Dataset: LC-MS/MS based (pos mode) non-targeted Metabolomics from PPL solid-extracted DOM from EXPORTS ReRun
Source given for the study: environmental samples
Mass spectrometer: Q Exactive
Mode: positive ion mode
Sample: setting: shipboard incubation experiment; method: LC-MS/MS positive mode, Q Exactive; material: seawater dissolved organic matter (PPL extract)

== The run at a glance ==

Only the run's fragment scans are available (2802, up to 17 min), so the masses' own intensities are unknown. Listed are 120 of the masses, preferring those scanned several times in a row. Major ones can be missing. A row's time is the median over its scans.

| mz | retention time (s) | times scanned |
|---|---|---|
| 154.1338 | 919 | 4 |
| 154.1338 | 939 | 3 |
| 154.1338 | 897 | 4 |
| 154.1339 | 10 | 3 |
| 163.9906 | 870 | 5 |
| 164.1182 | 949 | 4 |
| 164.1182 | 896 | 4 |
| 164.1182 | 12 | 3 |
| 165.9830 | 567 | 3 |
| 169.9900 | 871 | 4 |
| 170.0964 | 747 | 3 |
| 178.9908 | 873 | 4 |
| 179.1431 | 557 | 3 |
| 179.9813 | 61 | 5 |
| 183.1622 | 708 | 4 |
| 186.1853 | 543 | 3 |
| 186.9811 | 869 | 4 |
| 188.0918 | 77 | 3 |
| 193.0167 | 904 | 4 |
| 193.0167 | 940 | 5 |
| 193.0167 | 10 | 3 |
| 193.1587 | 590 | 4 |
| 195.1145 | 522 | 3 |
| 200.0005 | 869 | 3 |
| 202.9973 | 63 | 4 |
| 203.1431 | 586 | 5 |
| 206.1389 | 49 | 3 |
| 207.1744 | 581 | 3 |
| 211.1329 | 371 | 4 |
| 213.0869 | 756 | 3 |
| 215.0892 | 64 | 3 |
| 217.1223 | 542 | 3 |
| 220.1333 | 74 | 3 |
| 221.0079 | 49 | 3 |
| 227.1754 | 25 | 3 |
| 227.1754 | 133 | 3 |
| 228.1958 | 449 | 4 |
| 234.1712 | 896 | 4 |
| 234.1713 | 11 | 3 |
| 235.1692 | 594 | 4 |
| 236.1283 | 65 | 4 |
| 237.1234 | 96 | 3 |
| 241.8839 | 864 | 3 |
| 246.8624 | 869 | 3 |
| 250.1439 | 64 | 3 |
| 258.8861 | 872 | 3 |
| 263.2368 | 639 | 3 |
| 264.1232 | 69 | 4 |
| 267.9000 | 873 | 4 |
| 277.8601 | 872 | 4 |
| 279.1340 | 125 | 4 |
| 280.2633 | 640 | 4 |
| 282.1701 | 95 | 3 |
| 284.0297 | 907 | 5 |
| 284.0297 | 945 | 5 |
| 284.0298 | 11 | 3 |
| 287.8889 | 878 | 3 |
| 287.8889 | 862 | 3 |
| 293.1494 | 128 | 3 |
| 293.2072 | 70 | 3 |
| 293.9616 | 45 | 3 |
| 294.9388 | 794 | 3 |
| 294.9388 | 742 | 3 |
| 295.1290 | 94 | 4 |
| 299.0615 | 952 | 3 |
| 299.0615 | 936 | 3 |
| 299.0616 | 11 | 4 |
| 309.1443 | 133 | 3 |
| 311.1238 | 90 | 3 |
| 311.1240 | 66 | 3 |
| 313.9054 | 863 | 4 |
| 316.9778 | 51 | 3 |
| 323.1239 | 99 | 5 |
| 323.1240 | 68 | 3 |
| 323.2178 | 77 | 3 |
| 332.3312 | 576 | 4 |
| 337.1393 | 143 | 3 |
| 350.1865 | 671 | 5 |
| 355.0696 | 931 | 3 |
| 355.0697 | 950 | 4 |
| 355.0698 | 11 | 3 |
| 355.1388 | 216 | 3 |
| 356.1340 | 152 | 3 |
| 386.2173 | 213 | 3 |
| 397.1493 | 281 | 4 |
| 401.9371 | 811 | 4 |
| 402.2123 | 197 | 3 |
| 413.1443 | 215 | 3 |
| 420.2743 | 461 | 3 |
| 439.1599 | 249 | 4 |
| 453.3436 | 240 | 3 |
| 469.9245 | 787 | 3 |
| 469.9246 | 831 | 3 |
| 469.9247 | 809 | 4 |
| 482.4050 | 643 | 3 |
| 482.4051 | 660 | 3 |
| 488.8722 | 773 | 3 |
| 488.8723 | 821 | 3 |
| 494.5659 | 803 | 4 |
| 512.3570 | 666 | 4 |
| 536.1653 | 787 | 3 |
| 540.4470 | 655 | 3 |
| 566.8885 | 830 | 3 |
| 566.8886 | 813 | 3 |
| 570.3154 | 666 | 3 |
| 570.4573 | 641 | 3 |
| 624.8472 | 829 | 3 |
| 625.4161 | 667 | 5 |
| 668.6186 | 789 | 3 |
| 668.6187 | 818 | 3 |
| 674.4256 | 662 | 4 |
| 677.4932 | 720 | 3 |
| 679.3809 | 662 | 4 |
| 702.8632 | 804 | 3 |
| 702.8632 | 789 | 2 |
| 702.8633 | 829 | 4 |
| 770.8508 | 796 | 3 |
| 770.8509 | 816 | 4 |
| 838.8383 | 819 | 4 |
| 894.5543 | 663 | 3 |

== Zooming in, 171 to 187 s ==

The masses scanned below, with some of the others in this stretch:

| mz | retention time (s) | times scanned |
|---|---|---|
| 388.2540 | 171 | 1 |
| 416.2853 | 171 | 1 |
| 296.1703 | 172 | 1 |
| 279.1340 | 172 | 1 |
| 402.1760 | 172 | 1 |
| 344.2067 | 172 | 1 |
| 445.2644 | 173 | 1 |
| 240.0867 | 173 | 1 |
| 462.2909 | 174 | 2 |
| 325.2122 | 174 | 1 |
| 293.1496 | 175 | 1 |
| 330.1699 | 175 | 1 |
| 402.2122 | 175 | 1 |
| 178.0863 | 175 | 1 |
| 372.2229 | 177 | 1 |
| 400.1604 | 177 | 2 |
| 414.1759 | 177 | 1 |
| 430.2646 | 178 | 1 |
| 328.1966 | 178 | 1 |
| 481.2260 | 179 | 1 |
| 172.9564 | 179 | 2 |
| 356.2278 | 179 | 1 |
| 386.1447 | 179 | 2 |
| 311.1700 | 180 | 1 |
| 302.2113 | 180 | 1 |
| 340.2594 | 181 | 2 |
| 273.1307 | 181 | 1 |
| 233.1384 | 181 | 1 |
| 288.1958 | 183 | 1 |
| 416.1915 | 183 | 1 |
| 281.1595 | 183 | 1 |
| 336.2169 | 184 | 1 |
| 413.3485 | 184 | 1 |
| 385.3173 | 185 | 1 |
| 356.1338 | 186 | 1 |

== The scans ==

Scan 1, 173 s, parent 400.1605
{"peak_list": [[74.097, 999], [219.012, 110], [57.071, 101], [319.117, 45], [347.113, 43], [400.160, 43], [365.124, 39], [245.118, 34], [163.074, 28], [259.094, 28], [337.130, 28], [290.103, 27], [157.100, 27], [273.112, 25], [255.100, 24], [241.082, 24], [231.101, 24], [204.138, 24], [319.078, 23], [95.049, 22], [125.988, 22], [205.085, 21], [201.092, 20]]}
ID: Best ion formula, uncertain: C18H26NO9+. (p = 0.73).
Peak assignments:
400.160 C18H26NO9+ precursor
347.113 C18H19O7+ (loss of 2 H2O + NH3)
74.097 C4H12N+
57.071 C4H9+

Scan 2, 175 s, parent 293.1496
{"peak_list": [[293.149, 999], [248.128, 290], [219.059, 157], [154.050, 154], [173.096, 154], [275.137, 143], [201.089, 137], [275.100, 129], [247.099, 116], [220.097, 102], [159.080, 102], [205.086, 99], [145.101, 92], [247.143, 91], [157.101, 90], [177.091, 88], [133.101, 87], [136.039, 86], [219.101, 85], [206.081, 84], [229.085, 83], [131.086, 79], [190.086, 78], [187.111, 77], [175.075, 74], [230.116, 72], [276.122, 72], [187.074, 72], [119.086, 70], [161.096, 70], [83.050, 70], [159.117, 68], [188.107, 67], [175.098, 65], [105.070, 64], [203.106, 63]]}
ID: Best ion formula, uncertain: C15H21N2O4+. A better scan would help confirm this. (p = 0.79).
Peak assignments:
293.149 C15H21N2O4+ precursor
248.128 C14H18NO3+ (loss of CH3NO)
220.097 C12H14NO3+ (loss of C3H7NO)
219.101 C13H15O3+ (loss of C2H6N2O)
206.081 C11H12NO3+ (loss of C4H9NO)
205.086 C12H13O3+ (loss of C3H8N2O)
203.106 C13H15O2+ (loss of C2H6N2O2)
190.086 C11H12NO2+
188.107 C12H14NO+
187.111 C13H15O+
177.091 C11H13O2+
175.098 C8H15O4+
175.075 C11H11O2+
173.096 C12H13O+
161.096 C11H13O+
159.117 C12H15+
159.080 C11H11O+
157.101 C12H13+
154.050 C7H8NO3+
145.101 C11H13+
136.039 C7H6NO2+
133.101 C10H13+
131.086 C10H11+
119.086 C9H11+
105.070 C8H9+
83.050 C5H7O+
Structure candidates for C15H20N2O4 [M+H]+, most likely first:
Bripiodionen, CC(C)C1OC(=C2C(=O)C(CC(N)=O)N=C2O)C=CC1C (0.13)
none of these (0.87)

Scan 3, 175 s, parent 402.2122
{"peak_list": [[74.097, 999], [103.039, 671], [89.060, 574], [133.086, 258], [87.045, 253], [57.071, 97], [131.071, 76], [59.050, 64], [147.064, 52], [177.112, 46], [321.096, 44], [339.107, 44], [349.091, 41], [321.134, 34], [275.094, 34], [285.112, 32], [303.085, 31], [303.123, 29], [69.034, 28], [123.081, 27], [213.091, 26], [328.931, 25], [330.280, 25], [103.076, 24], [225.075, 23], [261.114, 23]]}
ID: Best ion formula, uncertain: C19H32NO8+. (p = 0.64).
Peak assignments:
177.112 C8H17O4+
133.086 C6H13O3+
131.071 C6H11O3+
103.039 C4H7O3+
89.060 C4H9O2+
87.045 C4H7O2+
74.097 C4H12N+
59.050 C3H7O+
57.071 C4H9+

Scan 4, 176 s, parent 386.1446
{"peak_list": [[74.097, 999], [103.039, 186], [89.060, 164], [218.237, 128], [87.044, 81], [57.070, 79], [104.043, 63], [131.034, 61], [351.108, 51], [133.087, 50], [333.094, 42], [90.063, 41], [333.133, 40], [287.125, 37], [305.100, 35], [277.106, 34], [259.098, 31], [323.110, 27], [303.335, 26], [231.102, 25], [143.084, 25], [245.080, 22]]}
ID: Best ion formula, uncertain: C17H24NO9+. A better scan would help confirm this. (p = 0.83).
Peak assignments:
351.108 C17H19O8+ (loss of H2O + NH3)
133.087 C6H13O3+
131.034 C5H7O4+
103.039 C4H7O3+
89.060 C4H9O2+
87.044 C4H7O2+
57.070 C4H9+

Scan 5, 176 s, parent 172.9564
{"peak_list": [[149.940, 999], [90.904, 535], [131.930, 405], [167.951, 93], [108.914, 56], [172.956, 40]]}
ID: Likely inorganic or metal-containing ion. (p = 0.80)

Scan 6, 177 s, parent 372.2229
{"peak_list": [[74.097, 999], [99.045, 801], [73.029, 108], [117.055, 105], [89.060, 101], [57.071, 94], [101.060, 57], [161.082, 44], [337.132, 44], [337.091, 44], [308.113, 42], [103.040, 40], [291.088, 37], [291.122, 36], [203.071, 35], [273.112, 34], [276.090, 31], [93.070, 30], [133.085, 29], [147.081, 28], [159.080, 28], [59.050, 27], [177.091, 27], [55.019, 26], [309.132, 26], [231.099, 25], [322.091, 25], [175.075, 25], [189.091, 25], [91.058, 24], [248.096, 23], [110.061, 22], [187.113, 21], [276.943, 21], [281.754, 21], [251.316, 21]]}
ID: Fragments with one fitting formula: 117.055 C5H9O3+, 101.060 C5H9O2+, 99.045 C5H7O2+, 89.060 C4H9O2+, 74.097 C4H12N+.

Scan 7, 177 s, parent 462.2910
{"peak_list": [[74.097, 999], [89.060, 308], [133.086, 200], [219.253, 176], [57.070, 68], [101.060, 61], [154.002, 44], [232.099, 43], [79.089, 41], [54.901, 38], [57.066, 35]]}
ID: Composition C19H44NO11+; not identified further. A better scan would help confirm this. (p = 0.97).
Peak assignments:
133.086 C6H13O3+
101.060 C5H9O2+
89.060 C4H9O2+
57.070 C4H9+

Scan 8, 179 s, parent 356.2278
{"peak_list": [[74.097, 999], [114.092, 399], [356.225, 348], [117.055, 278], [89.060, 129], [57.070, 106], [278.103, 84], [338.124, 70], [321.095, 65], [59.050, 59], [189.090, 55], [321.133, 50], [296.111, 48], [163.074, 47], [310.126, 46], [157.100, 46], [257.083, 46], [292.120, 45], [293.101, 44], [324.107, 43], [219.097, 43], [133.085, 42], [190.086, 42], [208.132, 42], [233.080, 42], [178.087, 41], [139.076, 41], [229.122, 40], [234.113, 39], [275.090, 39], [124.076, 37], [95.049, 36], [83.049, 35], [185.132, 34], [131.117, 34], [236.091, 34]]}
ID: Best ion formula, uncertain: C15H34NO8+. The call may need more than this one scan. (p = 0.70).
Peak assignments:
356.225 C15H34NO8+ precursor
190.086 C11H12NO2+
189.090 C12H13O2+
178.087 C10H12NO2+
139.076 C8H11O2+
133.085 C6H13O3+
117.055 C5H9O3+
89.060 C4H9O2+
59.050 C3H7O+
57.070 C4H9+

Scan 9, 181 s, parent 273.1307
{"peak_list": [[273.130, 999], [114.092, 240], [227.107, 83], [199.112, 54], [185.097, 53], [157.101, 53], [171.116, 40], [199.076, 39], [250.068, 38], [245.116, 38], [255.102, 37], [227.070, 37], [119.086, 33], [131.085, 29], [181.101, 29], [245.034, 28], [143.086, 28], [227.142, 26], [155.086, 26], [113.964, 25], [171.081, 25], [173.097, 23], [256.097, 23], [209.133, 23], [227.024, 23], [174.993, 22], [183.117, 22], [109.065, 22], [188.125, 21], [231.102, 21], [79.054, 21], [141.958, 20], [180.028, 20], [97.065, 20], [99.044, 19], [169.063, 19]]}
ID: Fragments with one fitting formula: 157.101 C12H13+, 155.086 C12H11+, 143.086 C11H11+, 119.086 C9H11+, 114.092 C6H12NO+, 109.065 C7H9O+, 97.065 C6H9O+, 79.054 C6H7+.

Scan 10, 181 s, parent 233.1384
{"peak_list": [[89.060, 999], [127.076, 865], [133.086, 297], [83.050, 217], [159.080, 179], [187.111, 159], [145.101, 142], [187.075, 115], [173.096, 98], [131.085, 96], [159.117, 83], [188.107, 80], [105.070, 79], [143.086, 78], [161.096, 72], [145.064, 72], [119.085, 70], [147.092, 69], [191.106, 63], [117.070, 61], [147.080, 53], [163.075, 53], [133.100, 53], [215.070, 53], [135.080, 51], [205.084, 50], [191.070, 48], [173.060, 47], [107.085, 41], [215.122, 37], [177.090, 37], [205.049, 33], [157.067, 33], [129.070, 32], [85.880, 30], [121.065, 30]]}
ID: C11H21O5+; most likely C11H20O5 as [M+H]+. No structure assigned. (p = 0.86).
Peak assignments:
163.075 C10H11O2+
161.096 C11H13O+
147.080 C10H11O+
145.064 C10H9O+
143.086 C11H11+
135.080 C9H11O+
133.086 C6H13O3+
131.085 C10H11+
127.076 C7H11O2+
119.085 C9H11+
117.070 C9H9+
107.085 C8H11+
105.070 C8H9+
89.060 C4H9O2+
83.050 C5H7O+

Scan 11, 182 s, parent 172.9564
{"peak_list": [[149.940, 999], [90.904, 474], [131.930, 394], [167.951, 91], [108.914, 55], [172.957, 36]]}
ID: Likely inorganic or metal-containing ion. (p = 0.80)

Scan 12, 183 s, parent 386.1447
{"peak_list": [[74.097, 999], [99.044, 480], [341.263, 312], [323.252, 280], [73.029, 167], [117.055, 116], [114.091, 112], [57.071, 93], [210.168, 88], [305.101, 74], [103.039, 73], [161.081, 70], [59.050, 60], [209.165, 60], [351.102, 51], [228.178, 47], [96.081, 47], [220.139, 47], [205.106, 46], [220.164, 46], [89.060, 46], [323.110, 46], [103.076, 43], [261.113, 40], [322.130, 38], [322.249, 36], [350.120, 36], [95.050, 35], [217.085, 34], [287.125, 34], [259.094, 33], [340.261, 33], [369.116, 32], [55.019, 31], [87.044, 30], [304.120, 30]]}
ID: Best ion formula, uncertain: C17H24NO9+. A better scan would help confirm this. (p = 0.83).
Peak assignments:
161.081 C7H13O4+
117.055 C5H9O3+
103.076 C5H11O2+
103.039 C4H7O3+
99.044 C5H7O2+
89.060 C4H9O2+
73.029 C3H5O2+
59.050 C3H7O+
57.071 C4H9+

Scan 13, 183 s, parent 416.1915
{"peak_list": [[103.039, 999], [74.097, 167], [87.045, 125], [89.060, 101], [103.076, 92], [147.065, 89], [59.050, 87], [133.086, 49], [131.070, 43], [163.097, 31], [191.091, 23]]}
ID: Best ion formula, uncertain: C19H30NO9+. The call may need more than this one scan. (p = 0.80).
Peak assignments:
147.065 C6H11O4+
133.086 C6H13O3+
131.070 C6H11O3+
103.076 C5H11O2+
103.039 C4H7O3+
89.060 C4H9O2+
87.045 C4H7O2+
59.050 C3H7O+

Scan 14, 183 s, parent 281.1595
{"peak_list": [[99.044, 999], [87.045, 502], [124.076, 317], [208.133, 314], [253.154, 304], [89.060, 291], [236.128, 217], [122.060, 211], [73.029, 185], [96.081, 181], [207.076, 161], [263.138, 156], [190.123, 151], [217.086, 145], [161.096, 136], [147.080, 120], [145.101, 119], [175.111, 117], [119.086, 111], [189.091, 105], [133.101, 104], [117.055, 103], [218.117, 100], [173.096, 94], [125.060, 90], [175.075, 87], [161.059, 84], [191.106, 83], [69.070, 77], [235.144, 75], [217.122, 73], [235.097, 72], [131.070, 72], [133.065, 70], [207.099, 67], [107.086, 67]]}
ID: C12H25O7+; most likely C12H24O7 as [M+H]+. No structure assigned. A better scan would help confirm this. (p = 0.91).
Peak assignments:
191.106 C12H15O2+
161.096 C11H13O+
147.080 C10H11O+
145.101 C11H13+
133.101 C10H13+
133.065 C9H9O+
131.070 C6H11O3+
125.060 C7H9O2+
119.086 C9H11+
117.055 C5H9O3+
107.086 C8H11+
99.044 C5H7O2+
89.060 C4H9O2+
87.045 C4H7O2+
73.029 C3H5O2+
69.070 C5H9+

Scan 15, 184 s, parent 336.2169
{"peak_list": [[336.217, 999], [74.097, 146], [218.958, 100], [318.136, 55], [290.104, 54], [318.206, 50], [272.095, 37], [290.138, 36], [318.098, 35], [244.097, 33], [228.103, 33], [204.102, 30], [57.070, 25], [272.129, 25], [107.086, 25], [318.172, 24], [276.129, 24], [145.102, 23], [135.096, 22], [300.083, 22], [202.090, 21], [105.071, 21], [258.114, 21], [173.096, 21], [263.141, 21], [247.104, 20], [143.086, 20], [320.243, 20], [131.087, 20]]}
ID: C19H30NO4+; most likely C19H29NO4 as [M+H]+. No structure assigned.

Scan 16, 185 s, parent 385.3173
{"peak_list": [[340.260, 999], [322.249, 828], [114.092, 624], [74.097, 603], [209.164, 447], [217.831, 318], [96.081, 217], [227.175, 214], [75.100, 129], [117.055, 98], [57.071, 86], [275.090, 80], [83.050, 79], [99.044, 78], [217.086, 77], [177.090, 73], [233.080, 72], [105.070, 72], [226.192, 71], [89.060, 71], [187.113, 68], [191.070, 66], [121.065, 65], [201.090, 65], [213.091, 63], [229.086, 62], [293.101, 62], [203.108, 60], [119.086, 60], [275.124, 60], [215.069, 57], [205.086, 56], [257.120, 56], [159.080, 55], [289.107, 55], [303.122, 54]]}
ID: Mass differences fit C2H7N to 340.260. Fragments with one fitting formula: 159.080 C11H11O+, 121.065 C8H9O+, 119.086 C9H11+, 117.055 C5H9O3+, 114.092 C6H12NO+, 105.070 C8H9+, 99.044 C5H7O2+, 96.081 C6H10N+, 89.060 C4H9O2+, 83.050 C5H7O+, 74.097 C4H12N+. Formula candidates: C20H41N4O3+ 0.27.

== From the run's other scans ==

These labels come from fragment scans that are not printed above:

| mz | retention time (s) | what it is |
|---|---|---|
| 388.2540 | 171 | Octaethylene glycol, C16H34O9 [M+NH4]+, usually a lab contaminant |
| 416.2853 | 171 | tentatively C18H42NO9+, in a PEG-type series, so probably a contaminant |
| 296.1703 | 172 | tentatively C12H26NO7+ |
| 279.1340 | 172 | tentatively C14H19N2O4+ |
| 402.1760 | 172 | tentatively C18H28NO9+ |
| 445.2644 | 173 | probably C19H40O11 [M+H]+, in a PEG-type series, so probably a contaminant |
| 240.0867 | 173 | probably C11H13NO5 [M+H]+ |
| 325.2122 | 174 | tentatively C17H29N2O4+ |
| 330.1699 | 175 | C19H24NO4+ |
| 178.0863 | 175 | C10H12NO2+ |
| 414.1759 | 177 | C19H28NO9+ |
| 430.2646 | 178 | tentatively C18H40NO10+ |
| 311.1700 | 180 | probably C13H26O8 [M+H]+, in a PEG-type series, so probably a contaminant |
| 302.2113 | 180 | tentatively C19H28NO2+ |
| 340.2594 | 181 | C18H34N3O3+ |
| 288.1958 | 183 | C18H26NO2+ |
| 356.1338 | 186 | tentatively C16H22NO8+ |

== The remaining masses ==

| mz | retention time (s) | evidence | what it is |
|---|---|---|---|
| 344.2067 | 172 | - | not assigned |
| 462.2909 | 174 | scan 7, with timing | probably [M+NH4]+ of the molecule that gives 445.2644 (C19H40O11), in a PEG-type series, so probably a contaminant |
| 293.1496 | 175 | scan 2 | tentatively C15H21N2O4+ |
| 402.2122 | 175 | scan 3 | tentatively C19H32NO8+ |
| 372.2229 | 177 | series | likely a PEG-type polymer or detergent, in a series 44.026 Da apart in neutral mass |
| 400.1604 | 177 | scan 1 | tentatively C18H26NO9+ |
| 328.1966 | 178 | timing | probably [M+NH4]+ of the molecule that gives 311.1700 (C13H26O8), in a PEG-type series, so probably a contaminant |
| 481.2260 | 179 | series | likely a PEG-type polymer or detergent, in a series 44.026 Da apart in neutral mass |
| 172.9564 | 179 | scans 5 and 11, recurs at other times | probably an inorganic or metal-containing ion (perhaps background, or a peak's tail) |
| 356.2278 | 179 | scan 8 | tentatively C15H34NO8+ |
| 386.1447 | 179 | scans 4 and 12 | tentatively C17H24NO9+ |
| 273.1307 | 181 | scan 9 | not assigned |
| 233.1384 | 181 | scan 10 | probably C11H20O5 [M+H]+ |
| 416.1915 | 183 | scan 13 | tentatively C19H30NO9+ |
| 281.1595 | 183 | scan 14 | probably C12H24O7 [M+H]+ |
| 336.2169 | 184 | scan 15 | probably C19H29NO4 [M+H]+ |
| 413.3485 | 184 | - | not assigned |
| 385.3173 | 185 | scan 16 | not assigned |

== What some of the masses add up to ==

- At 173 s, 2 masses probably come from one molecule, C19H40O11, in a PEG-type series, so probably a contaminant: 445.2644 [M+H]+ and 462.2909 [M+NH4]+.
- At 180 s, 2 masses probably come from one molecule, C13H26O8, in a PEG-type series, so probably a contaminant: 311.1700 [M+H]+ and 328.1966 [M+NH4]+.